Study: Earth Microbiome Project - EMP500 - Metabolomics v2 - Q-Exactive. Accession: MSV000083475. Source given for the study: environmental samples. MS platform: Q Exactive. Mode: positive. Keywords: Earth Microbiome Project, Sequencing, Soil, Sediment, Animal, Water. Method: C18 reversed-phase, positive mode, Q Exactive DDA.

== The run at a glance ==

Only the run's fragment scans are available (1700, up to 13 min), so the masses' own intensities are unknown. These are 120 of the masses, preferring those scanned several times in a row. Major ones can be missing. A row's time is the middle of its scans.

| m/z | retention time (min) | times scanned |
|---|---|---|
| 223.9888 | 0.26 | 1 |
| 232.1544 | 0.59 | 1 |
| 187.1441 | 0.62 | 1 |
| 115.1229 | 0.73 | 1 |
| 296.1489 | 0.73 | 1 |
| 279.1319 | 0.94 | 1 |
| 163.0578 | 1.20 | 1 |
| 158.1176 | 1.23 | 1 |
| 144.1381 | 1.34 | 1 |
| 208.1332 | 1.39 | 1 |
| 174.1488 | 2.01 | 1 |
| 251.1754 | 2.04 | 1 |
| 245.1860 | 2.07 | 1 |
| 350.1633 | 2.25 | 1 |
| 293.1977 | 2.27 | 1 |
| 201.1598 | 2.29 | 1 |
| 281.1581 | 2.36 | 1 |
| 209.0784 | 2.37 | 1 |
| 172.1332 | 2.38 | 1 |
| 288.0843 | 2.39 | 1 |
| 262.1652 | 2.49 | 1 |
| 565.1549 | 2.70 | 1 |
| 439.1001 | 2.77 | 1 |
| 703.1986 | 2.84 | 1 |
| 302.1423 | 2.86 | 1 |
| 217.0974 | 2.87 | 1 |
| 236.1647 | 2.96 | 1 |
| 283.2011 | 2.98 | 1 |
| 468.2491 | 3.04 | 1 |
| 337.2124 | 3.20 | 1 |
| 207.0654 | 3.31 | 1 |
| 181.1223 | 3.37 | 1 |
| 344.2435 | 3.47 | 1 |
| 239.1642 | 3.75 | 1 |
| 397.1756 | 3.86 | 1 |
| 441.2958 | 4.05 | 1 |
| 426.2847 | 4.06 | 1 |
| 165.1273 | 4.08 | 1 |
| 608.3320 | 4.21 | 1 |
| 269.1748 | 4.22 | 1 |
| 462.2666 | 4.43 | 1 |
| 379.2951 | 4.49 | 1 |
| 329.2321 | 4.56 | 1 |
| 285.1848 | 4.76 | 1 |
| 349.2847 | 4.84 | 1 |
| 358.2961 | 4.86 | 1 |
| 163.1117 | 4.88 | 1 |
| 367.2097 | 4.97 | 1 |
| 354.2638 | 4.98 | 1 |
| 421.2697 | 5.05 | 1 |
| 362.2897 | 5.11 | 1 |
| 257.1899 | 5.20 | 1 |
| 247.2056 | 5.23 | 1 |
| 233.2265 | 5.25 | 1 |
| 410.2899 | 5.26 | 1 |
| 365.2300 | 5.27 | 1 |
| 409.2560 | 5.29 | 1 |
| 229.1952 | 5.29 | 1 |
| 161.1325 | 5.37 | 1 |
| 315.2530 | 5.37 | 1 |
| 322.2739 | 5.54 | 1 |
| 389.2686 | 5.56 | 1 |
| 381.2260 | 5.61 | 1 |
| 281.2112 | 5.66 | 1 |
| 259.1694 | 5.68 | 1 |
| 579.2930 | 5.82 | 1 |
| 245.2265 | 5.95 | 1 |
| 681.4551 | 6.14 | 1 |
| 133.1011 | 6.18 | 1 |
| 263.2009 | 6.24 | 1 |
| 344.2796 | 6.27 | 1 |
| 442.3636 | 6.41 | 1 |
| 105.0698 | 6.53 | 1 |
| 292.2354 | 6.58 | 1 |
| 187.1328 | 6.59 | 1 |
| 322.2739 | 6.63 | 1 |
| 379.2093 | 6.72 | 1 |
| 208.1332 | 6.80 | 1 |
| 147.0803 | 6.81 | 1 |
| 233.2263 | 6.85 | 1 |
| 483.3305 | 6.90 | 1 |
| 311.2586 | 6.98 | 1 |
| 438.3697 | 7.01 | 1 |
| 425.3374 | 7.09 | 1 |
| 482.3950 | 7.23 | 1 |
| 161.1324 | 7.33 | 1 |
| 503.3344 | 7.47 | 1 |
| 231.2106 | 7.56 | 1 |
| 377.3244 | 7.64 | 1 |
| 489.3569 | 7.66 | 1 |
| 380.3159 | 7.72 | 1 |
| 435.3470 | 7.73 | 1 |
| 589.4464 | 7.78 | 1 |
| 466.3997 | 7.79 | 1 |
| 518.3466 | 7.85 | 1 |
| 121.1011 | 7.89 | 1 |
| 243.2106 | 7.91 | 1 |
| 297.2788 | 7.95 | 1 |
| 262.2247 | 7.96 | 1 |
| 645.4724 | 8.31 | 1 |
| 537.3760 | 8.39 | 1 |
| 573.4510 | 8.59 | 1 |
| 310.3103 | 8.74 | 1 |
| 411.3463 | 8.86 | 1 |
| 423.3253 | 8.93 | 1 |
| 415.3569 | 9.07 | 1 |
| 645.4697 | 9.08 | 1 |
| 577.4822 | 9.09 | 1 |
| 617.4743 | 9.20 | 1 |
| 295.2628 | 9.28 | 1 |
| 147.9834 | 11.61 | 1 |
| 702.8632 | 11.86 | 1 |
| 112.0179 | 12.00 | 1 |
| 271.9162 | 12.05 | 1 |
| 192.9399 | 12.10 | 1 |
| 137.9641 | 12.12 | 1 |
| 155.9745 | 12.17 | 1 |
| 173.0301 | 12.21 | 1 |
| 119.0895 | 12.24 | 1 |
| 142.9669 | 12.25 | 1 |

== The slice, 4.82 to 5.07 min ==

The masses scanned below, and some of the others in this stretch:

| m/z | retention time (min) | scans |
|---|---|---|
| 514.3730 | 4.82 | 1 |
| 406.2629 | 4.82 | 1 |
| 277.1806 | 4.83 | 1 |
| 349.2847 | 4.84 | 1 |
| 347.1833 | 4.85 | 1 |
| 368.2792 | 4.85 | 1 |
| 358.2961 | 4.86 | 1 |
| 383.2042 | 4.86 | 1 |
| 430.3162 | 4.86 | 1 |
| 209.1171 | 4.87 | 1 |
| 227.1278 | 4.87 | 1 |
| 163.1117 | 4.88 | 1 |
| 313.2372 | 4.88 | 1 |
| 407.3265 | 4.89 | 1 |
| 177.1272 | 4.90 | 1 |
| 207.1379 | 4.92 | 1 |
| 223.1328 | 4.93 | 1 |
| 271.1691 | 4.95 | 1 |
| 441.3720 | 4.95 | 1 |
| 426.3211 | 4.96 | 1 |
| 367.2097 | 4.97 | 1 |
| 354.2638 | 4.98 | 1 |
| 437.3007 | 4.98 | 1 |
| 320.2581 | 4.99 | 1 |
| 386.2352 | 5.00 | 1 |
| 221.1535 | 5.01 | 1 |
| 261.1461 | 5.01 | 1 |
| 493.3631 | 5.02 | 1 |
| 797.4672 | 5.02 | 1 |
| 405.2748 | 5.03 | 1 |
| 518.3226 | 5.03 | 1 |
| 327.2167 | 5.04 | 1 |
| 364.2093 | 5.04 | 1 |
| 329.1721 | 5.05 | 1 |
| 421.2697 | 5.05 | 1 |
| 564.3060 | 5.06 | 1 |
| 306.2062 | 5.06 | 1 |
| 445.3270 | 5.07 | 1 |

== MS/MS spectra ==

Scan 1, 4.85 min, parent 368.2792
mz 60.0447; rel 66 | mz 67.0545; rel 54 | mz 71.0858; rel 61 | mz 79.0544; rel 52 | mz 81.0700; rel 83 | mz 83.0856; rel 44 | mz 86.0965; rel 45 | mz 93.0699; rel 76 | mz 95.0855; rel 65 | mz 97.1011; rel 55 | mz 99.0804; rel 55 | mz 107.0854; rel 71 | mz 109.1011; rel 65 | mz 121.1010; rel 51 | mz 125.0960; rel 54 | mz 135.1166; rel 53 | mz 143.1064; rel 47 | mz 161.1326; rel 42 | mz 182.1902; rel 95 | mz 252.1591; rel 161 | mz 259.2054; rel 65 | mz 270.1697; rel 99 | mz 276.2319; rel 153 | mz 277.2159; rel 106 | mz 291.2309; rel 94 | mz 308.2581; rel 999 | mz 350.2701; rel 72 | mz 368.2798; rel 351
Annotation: Ion formula C21H38NO4+; adduct and structure open.
Assigned peaks:
368.2798 precursor
308.2581 C19H34NO2+
291.2309 C19H31O2+
277.2159 C18H29O2+
276.2319 C18H30NO+
270.1697 C14H24NO4+
259.2054 C18H27O+
252.1591 C14H22NO3+
182.1902 C12H24N+
161.1326 C12H17+
143.1064 C8H15O2+
135.1166 C10H15+
125.0960 C8H13O+
109.1011 C8H13+
107.0854 C8H11+
99.0804 C6H11O+
97.1011 C7H13+
95.0855 C7H11+
93.0699 C7H9+
86.0965 C5H12N+
83.0856 C6H11+
81.0700 C6H9+
79.0544 C6H7+
71.0858 C5H11+
67.0545 C5H7+
60.0447 C2H6NO+

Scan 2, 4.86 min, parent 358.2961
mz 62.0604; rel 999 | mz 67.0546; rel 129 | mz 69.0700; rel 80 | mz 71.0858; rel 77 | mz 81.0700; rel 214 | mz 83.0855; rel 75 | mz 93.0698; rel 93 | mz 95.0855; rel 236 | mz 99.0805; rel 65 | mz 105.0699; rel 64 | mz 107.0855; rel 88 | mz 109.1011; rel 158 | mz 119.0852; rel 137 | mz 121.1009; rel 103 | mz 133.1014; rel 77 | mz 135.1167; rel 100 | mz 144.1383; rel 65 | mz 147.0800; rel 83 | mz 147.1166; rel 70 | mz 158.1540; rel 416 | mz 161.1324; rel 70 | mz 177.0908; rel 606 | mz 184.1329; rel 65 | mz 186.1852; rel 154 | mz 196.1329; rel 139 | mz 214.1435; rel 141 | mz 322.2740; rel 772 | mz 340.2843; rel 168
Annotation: Ion formula C20H40NO4+; adduct and structure open.
Assigned peaks:
340.2843 C20H38NO3+
322.2740 C20H36NO2+
214.1435 C11H20NO3+
196.1329 C11H18NO2+
186.1852 C11H24NO+
184.1329 C10H18NO2+
177.0908 C11H13O2+
161.1324 C12H17+
158.1540 C9H20NO+
147.1166 C11H15+
147.0800 C10H11O+
144.1383 C8H18NO+
135.1167 C10H15+
119.0852 C9H11+
109.1011 C8H13+
107.0855 C8H11+
105.0699 C8H9+
99.0805 C6H11O+
95.0855 C7H11+
93.0698 C7H9+
83.0855 C6H11+
81.0700 C6H9+
71.0858 C5H11+
69.0700 C5H9+
67.0546 C5H7+
62.0604 C2H8NO+

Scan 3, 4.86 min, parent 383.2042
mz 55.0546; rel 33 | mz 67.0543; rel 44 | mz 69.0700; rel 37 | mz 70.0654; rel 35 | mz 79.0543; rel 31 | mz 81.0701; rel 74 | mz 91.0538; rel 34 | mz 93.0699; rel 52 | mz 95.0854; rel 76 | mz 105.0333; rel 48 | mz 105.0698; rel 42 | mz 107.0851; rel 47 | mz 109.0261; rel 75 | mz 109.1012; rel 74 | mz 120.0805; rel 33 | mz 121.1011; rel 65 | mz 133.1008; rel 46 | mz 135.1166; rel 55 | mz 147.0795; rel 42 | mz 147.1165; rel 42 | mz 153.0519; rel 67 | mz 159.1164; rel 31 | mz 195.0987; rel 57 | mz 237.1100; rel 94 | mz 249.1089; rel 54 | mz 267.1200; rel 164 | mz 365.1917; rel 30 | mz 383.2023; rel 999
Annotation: By mass alone: 159.1164 C12H15+, 147.1165 C11H15+, 135.1166 C10H15+, 120.0805 C8H10N+, 109.1012 C8H13+, 107.0851 C8H11+, 105.0698 C8H9+, 95.0854 C7H11+, 93.0699 C7H9+, 91.0538 C7H7+, 81.0701 C6H9+, 79.0543 C6H7+, 70.0654 C4H8N+, 69.0700 C5H9+, 67.0543 C5H7+, 55.0546 C4H7+. Commonly read as 120.0805 (phenylalanine immonium), 91.0538 (benzyl or tropylium), 70.0654 (proline immonium), though other structures fit. No confident formula. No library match.

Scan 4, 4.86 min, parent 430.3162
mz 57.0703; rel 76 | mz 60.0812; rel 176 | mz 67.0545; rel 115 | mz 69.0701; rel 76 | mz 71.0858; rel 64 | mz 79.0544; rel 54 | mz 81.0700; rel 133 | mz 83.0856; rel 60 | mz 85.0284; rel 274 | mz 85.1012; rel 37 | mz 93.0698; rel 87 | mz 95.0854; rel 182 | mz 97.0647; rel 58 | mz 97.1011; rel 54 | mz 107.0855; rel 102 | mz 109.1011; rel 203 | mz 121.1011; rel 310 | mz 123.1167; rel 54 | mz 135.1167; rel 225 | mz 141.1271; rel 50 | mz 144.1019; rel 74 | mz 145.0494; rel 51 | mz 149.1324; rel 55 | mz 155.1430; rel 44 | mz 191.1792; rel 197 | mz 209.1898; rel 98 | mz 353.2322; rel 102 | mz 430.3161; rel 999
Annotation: Level 3: CAR 16:1;O2 | C23H43NO6 | [M+H]+.
Assigned peaks:
430.3161 precursor
353.2322 C20H33O5+
209.1898 C14H25O+
191.1792 C14H23+
155.1430 C10H19O+
149.1324 C11H17+
145.0494 C6H9O4+
144.1019 C7H14NO2+
141.1271 C9H17O+
135.1167 C10H15+
123.1167 C9H15+
109.1011 C8H13+
107.0855 C8H11+
97.1011 C7H13+
97.0647 C6H9O+
95.0854 C7H11+
93.0698 C7H9+
85.1012 C6H13+
85.0284 C4H5O2+
83.0856 C6H11+
81.0700 C6H9+
79.0544 C6H7+
71.0858 C5H11+
69.0701 C5H9+
67.0545 C5H7+
60.0812 C3H10N+
57.0703 C4H9+

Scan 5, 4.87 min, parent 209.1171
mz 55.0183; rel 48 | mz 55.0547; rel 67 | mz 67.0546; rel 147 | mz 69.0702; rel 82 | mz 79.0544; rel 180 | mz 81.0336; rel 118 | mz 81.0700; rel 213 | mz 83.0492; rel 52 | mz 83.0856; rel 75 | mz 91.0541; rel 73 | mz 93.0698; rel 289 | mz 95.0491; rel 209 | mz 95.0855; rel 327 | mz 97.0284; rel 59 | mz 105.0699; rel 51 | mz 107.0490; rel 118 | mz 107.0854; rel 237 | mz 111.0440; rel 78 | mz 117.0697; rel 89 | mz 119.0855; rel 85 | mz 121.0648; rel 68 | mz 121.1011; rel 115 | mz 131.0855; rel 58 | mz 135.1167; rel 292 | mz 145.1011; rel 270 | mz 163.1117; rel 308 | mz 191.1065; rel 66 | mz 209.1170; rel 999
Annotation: Ion formula C12H17O3+; adduct and structure open.
Assigned peaks:
209.1170 precursor
191.1065 C12H15O2+
163.1117 C11H15O+
145.1011 C11H13+
135.1167 C10H15+
131.0855 C10H11+
121.0648 C8H9O+
119.0855 C9H11+
117.0697 C9H9+
111.0440 C6H7O2+
107.0854 C8H11+
107.0490 C7H7O+
105.0699 C8H9+
97.0284 C5H5O2+
95.0855 C7H11+
95.0491 C6H7O+
93.0698 C7H9+
91.0541 C7H7+
83.0856 C6H11+
83.0492 C5H7O+
81.0700 C6H9+
81.0336 C5H5O+
79.0544 C6H7+
69.0702 C5H9+
67.0546 C5H7+
55.0547 C4H7+
55.0183 C3H3O+

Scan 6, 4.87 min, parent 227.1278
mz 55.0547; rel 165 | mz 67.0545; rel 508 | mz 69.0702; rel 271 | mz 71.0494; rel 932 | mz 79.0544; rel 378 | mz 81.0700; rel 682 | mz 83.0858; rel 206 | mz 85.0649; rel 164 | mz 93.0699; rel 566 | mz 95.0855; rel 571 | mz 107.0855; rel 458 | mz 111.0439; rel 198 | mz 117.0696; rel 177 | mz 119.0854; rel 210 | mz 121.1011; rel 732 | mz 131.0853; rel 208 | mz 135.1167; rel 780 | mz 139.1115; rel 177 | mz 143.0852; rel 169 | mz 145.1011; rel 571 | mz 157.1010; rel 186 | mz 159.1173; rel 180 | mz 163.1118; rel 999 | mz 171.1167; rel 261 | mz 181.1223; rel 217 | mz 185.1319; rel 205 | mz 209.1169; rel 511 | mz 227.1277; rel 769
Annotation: C12H19O4+; most likely C12H18O4 as [M+H]+. No structure assigned.
Assigned peaks:
227.1277 precursor
209.1169 C12H17O3+
181.1223 C11H17O2+
163.1118 C11H15O+
145.1011 C11H13+
143.0852 C11H11+
139.1115 C9H15O+
135.1167 C10H15+
131.0853 C10H11+
119.0854 C9H11+
117.0696 C9H9+
111.0439 C6H7O2+
107.0855 C8H11+
95.0855 C7H11+
93.0699 C7H9+
85.0649 C5H9O+
83.0858 C6H11+
81.0700 C6H9+
79.0544 C6H7+
71.0494 C4H7O+
69.0702 C5H9+
67.0545 C5H7+
55.0547 C4H7+

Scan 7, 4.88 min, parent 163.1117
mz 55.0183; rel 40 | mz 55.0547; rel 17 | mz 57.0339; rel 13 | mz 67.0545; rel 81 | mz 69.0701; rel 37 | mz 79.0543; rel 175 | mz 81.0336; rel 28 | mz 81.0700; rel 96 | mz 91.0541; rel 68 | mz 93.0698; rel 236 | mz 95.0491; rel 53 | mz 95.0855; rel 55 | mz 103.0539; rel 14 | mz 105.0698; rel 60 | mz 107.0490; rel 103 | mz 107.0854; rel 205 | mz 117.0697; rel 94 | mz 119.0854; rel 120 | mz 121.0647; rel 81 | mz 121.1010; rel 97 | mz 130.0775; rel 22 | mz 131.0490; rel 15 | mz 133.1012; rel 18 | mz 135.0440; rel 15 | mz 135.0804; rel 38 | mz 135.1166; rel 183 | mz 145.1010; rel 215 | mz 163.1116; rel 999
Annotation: Ion formula C11H15O+; adduct and structure open.
Assigned peaks:
163.1116 precursor
145.1010 C11H13+
135.1166 C10H15+
135.0804 C9H11O+
121.0647 C8H9O+
119.0854 C9H11+
117.0697 C9H9+
107.0854 C8H11+
107.0490 C7H7O+
105.0698 C8H9+
103.0539 C8H7+
95.0855 C7H11+
95.0491 C6H7O+
93.0698 C7H9+
91.0541 C7H7+
81.0700 C6H9+
81.0336 C5H5O+
79.0543 C6H7+
69.0701 C5H9+
67.0545 C5H7+
57.0339 C3H5O+
55.0547 C4H7+
55.0183 C3H3O+

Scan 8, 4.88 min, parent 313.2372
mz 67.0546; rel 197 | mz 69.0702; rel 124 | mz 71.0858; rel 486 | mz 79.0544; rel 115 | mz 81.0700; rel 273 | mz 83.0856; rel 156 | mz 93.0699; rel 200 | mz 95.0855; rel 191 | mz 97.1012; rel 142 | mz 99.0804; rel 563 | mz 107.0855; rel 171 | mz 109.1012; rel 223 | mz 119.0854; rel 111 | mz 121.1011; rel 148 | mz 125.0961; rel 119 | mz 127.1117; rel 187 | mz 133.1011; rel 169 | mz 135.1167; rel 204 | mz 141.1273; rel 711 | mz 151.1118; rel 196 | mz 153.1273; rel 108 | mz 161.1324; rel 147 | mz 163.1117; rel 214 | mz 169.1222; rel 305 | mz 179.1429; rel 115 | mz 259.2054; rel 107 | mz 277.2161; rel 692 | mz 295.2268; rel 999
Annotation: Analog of FA 18:2;O; mass difference +15.9949, +O. Likely C18H32O4, observed as [M+H]+. Suggests an extra oxygen (hydroxylated or oxidized form). Treat the relationship as a lead only.
Assigned peaks:
295.2268 C18H31O3+
277.2161 C18H29O2+
259.2054 C18H27O+
179.1429 C12H19O+
169.1222 C10H17O2+
163.1117 C11H15O+
161.1324 C12H17+
153.1273 C10H17O+
151.1118 C10H15O+
135.1167 C10H15+
127.1117 C8H15O+
125.0961 C8H13O+
119.0854 C9H11+
109.1012 C8H13+
107.0855 C8H11+
99.0804 C6H11O+
97.1012 C7H13+
95.0855 C7H11+
93.0699 C7H9+
83.0856 C6H11+
81.0700 C6H9+
79.0544 C6H7+
71.0858 C5H11+
69.0702 C5H9+
67.0546 C5H7+

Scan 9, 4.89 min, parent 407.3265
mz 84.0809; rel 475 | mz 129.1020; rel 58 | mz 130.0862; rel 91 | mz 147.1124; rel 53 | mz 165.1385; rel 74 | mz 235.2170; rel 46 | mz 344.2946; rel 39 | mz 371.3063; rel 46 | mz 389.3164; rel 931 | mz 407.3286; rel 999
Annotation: Ion formula C24H43N2O3+; adduct and structure open.
Assigned peaks:
407.3286 precursor
389.3164 C24H41N2O2+
371.3063 C24H39N2O+
344.2946 C23H38NO+
235.2170 C15H27N2+
165.1385 C10H17N2+
147.1124 C6H15N2O2+
130.0862 C6H12NO2+
129.1020 C6H13N2O+
84.0809 C5H10N+

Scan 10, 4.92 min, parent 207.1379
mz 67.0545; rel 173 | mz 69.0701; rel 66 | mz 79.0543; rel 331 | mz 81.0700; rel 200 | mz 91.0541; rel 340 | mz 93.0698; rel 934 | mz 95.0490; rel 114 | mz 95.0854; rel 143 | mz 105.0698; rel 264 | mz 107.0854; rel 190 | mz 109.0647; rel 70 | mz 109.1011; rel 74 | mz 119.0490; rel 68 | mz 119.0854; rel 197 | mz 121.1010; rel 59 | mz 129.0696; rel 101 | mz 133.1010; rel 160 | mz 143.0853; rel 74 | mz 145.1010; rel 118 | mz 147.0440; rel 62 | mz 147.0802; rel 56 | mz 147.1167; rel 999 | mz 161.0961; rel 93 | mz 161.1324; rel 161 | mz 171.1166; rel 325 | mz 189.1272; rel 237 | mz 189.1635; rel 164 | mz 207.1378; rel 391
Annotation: Ion formula C13H19O2+; adduct and structure open.
Assigned peaks:
207.1378 precursor
189.1272 C13H17O+
171.1166 C13H15+
161.1324 C12H17+
161.0961 C11H13O+
147.1167 C11H15+
147.0802 C10H11O+
145.1010 C11H13+
143.0853 C11H11+
129.0696 C10H9+
119.0854 C9H11+
119.0490 C8H7O+
109.1011 C8H13+
109.0647 C7H9O+
107.0854 C8H11+
105.0698 C8H9+
95.0854 C7H11+
95.0490 C6H7O+
93.0698 C7H9+
91.0541 C7H7+
81.0700 C6H9+
79.0543 C6H7+
69.0701 C5H9+
67.0545 C5H7+

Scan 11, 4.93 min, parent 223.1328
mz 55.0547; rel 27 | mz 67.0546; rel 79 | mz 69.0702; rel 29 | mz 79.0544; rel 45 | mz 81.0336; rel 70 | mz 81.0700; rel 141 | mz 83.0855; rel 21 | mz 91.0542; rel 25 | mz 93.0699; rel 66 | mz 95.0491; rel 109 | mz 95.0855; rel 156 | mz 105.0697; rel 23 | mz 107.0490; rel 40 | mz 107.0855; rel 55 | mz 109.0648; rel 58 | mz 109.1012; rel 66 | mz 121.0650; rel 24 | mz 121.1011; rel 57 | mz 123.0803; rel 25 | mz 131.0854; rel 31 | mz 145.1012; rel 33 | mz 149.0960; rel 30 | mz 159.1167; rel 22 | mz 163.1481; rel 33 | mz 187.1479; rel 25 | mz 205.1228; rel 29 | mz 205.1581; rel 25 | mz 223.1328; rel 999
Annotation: C13H19O3+; most likely C13H18O3 as [M+H]+. No structure assigned.
Assigned peaks:
223.1328 precursor
205.1228 C13H17O2+
159.1167 C12H15+
149.0960 C10H13O+
145.1012 C11H13+
131.0854 C10H11+
123.0803 C8H11O+
121.0650 C8H9O+
109.1012 C8H13+
109.0648 C7H9O+
107.0855 C8H11+
107.0490 C7H7O+
105.0697 C8H9+
95.0855 C7H11+
95.0491 C6H7O+
93.0699 C7H9+
91.0542 C7H7+
83.0855 C6H11+
81.0700 C6H9+
81.0336 C5H5O+
79.0544 C6H7+
69.0702 C5H9+
67.0546 C5H7+
55.0547 C4H7+

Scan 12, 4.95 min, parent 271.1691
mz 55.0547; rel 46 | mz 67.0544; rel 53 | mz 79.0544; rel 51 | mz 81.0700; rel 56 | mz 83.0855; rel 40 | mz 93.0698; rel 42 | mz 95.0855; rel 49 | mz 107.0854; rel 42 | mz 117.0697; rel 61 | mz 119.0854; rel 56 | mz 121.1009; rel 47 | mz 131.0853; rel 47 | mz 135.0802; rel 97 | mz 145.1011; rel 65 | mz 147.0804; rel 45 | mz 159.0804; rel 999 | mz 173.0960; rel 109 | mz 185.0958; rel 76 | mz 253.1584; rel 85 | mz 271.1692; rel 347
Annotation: Ion formula C18H23O2+; adduct and structure open.
Assigned peaks:
271.1692 precursor
253.1584 C18H21O+
185.0958 C13H13O+
173.0960 C12H13O+
159.0804 C11H11O+
147.0804 C10H11O+
145.1011 C11H13+
135.0802 C9H11O+
131.0853 C10H11+
119.0854 C9H11+
117.0697 C9H9+
107.0854 C8H11+
95.0855 C7H11+
93.0698 C7H9+
83.0855 C6H11+
81.0700 C6H9+
79.0544 C6H7+
67.0544 C5H7+
55.0547 C4H7+

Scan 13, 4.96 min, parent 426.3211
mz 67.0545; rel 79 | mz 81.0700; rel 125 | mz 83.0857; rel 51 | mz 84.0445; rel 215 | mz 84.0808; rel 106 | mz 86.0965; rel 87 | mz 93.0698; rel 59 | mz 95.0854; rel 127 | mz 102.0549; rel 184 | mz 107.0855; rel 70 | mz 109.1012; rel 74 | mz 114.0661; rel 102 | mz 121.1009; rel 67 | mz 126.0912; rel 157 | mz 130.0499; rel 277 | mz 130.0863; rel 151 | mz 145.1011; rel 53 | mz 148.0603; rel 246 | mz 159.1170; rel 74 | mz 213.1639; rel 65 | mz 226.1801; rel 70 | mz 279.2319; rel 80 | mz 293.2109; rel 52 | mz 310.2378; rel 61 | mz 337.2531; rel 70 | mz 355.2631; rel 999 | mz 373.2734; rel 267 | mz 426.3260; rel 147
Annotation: Ion formula C24H44NO5+; adduct and structure open. Class: Steroids and steroid derivatives.
Assigned peaks:
426.3260 precursor
373.2734 C24H37O3+
355.2631 C24H35O2+
337.2531 C24H33O+
310.2378 C18H32NO3+
293.2109 C18H29O3+
279.2319 C18H31O2+
226.1801 C13H24NO2+
213.1639 C16H21+
159.1170 C12H15+
145.1011 C11H13+
109.1012 C8H13+
107.0855 C8H11+
95.0854 C7H11+
93.0698 C7H9+
83.0857 C6H11+
81.0700 C6H9+
67.0545 C5H7+

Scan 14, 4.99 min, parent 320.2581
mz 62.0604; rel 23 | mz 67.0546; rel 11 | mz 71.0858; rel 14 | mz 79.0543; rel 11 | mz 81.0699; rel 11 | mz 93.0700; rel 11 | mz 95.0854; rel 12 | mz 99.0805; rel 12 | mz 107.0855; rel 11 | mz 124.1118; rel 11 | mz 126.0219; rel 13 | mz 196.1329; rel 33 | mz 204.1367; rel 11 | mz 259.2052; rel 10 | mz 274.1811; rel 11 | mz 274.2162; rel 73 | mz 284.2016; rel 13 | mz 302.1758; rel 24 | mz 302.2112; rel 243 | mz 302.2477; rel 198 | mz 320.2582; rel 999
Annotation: Ion formula C20H34NO2+; adduct and structure open.
Assigned peaks:
320.2582 precursor
302.2477 C20H32NO+
274.2162 C18H28NO+
259.2052 C18H27O+
196.1329 C11H18NO2+
124.1118 C8H14N+
107.0855 C8H11+
99.0805 C6H11O+
95.0854 C7H11+
93.0700 C7H9+
81.0699 C6H9+
79.0543 C6H7+
71.0858 C5H11+
67.0546 C5H7+
62.0604 C2H8NO+

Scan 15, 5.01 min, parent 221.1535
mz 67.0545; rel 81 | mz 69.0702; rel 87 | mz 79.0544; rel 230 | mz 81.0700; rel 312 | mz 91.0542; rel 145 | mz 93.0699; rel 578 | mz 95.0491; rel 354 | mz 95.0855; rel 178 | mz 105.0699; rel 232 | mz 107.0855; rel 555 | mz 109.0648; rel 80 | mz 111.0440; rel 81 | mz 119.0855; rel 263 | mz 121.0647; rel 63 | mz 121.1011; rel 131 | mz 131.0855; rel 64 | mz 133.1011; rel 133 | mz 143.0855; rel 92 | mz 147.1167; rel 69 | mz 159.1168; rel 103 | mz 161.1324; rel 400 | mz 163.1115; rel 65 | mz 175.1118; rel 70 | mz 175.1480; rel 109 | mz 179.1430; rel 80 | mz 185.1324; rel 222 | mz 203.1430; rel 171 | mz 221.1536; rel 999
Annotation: Level 3: related to the [M+H-H2O]+ ion of Walleminone, C=C1CC(O)C(O)C(C)C(=O)CC2C1CC2(C)C, with -CH2 (-14.0157 Da). That gives C14H21O2+. The link is tentative.
Assigned peaks:
221.1536 precursor
203.1430 C14H19O+
185.1324 C14H17+
175.1480 C13H19+
175.1118 C12H15O+
163.1115 C11H15O+
161.1324 C12H17+
159.1168 C12H15+
147.1167 C11H15+
143.0855 C11H11+
131.0855 C10H11+
121.0647 C8H9O+
119.0855 C9H11+
109.0648 C7H9O+
107.0855 C8H11+
105.0699 C8H9+
95.0855 C7H11+
95.0491 C6H7O+
93.0699 C7H9+
91.0542 C7H7+
81.0700 C6H9+
79.0544 C6H7+
69.0702 C5H9+
67.0545 C5H7+

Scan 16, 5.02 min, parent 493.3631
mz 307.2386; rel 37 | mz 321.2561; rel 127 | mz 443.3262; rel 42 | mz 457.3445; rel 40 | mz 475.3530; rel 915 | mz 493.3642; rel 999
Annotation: Tentative composition C28H49N2O5+.
Assigned peaks:
493.3642 precursor
475.3530 C28H47N2O4+
443.3262 C27H43N2O3+
307.2386 C18H31N2O2+

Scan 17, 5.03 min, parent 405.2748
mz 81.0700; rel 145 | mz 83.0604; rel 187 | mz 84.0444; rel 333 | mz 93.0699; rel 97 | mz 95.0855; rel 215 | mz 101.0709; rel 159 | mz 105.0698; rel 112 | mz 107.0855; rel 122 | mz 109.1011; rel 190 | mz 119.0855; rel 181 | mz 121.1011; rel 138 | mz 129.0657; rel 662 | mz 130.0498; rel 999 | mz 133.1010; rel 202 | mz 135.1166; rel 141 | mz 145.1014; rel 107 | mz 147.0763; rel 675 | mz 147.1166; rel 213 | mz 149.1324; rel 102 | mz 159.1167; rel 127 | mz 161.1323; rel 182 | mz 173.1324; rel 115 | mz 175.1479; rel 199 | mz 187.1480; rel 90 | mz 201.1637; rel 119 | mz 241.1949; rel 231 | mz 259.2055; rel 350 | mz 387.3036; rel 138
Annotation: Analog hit: FA 20:4 amide of glutamine | [M+H]+ | delta -28.0313 | -C2H4. Formula C23H36N2O4, [M+H]+. Most simply C2H4 fewer (chain two carbons shorter), position undetermined. The formula is firmer than the structure.
Assigned peaks:
259.2055 C18H27O+
241.1949 C18H25+
187.1480 C14H19+
175.1479 C13H19+
173.1324 C13H17+
161.1323 C12H17+
159.1167 C12H15+
149.1324 C11H17+
147.1166 C11H15+
147.0763 C5H11N2O3+
145.1014 C11H13+
135.1166 C10H15+
130.0498 C5H8NO3+
129.0657 C5H9N2O2+
119.0855 C9H11+
109.1011 C8H13+
107.0855 C8H11+
105.0698 C8H9+
101.0709 C4H9N2O+
95.0855 C7H11+
93.0699 C7H9+
84.0444 C4H6NO+
83.0604 C4H7N2+
81.0700 C6H9+

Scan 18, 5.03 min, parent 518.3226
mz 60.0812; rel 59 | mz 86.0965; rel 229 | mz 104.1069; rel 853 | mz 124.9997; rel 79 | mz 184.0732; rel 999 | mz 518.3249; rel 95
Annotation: lysophosphatidylcholine; LPC 18:3; C26H48NO7P; [M+H]+.
Assigned peaks:
518.3249 precursor
184.0732 C5H15NO4P+
124.9997 C2H6O4P+
104.1069 C5H14NO+
86.0965 C5H12N+
60.0812 C3H10N+

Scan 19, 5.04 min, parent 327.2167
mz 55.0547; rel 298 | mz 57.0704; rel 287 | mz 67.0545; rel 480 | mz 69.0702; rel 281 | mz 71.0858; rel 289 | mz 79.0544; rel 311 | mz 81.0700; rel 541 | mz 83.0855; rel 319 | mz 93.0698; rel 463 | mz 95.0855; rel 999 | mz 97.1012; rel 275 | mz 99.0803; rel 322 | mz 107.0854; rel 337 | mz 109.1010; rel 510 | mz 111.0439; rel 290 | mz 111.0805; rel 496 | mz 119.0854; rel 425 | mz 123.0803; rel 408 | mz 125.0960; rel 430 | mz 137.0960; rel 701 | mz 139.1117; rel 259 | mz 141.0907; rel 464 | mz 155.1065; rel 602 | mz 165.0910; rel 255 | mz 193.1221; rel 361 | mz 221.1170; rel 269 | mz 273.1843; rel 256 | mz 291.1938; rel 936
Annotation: Ion formula C18H31O5+; adduct and structure open.
Assigned peaks:
273.1843 C18H25O2+
193.1221 C12H17O2+
165.0910 C10H13O2+
155.1065 C9H15O2+
141.0907 C8H13O2+
139.1117 C9H15O+
137.0960 C9H13O+
125.0960 C8H13O+
123.0803 C8H11O+
119.0854 C9H11+
111.0805 C7H11O+
111.0439 C6H7O2+
109.1010 C8H13+
107.0854 C8H11+
99.0803 C6H11O+
97.1012 C7H13+
95.0855 C7H11+
93.0698 C7H9+
83.0855 C6H11+
81.0700 C6H9+
79.0544 C6H7+
71.0858 C5H11+
69.0702 C5H9+
67.0545 C5H7+
57.0704 C4H9+
55.0547 C4H7+

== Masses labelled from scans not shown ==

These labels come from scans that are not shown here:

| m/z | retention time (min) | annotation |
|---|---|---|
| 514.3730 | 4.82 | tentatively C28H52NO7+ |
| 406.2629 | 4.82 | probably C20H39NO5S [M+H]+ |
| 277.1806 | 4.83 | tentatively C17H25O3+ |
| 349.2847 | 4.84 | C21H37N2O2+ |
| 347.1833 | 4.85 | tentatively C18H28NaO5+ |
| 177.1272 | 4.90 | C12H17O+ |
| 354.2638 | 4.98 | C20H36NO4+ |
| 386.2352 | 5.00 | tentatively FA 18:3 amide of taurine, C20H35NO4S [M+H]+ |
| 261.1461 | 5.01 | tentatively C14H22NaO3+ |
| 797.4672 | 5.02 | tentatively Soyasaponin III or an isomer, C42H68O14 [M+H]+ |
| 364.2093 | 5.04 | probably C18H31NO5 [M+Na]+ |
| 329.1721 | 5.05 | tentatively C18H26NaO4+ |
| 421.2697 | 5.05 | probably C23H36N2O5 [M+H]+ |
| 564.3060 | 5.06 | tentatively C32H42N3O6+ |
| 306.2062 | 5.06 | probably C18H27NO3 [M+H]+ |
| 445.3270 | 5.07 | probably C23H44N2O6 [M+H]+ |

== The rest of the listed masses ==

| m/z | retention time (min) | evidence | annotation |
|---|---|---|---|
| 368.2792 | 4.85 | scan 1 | C21H38NO4+ |
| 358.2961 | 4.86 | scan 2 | C20H40NO4+ |
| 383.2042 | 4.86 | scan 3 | no label |
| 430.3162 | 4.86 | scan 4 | CAR 16:1;O2, C23H43NO6 [M+H]+ |
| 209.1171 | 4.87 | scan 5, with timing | probably [M+H-H2O]+ of the molecule that gives 227.1278 (C12H18O4) |
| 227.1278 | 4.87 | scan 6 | probably C12H18O4 [M+H]+ |
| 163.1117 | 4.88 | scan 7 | C11H15O+ |
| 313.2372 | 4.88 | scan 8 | probably C18H32O4 [M+H]+ |
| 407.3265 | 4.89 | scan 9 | C24H43N2O3+ |
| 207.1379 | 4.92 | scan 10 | C13H19O2+ |
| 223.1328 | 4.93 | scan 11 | probably C13H18O3 [M+H]+ |
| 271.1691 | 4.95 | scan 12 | C18H23O2+ |
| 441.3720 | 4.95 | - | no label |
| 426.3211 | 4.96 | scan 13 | C24H44NO5+ |
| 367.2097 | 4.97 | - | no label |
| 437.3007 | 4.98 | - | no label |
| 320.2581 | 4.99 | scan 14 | C20H34NO2+ |
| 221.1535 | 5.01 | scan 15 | C14H21O2+ |
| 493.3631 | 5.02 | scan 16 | tentatively C28H49N2O5+ |
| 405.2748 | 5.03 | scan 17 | probably C23H36N2O4 [M+H]+ |
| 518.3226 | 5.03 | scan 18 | LPC 18:3, C26H48NO7P [M+H]+ |
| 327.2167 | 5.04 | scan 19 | C18H31O5+ |

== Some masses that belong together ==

- At 4.87 min, 2 masses probably come from one molecule, C12H18O4: 227.1278 [M+H]+ and 209.1171 [M+H-H2O]+.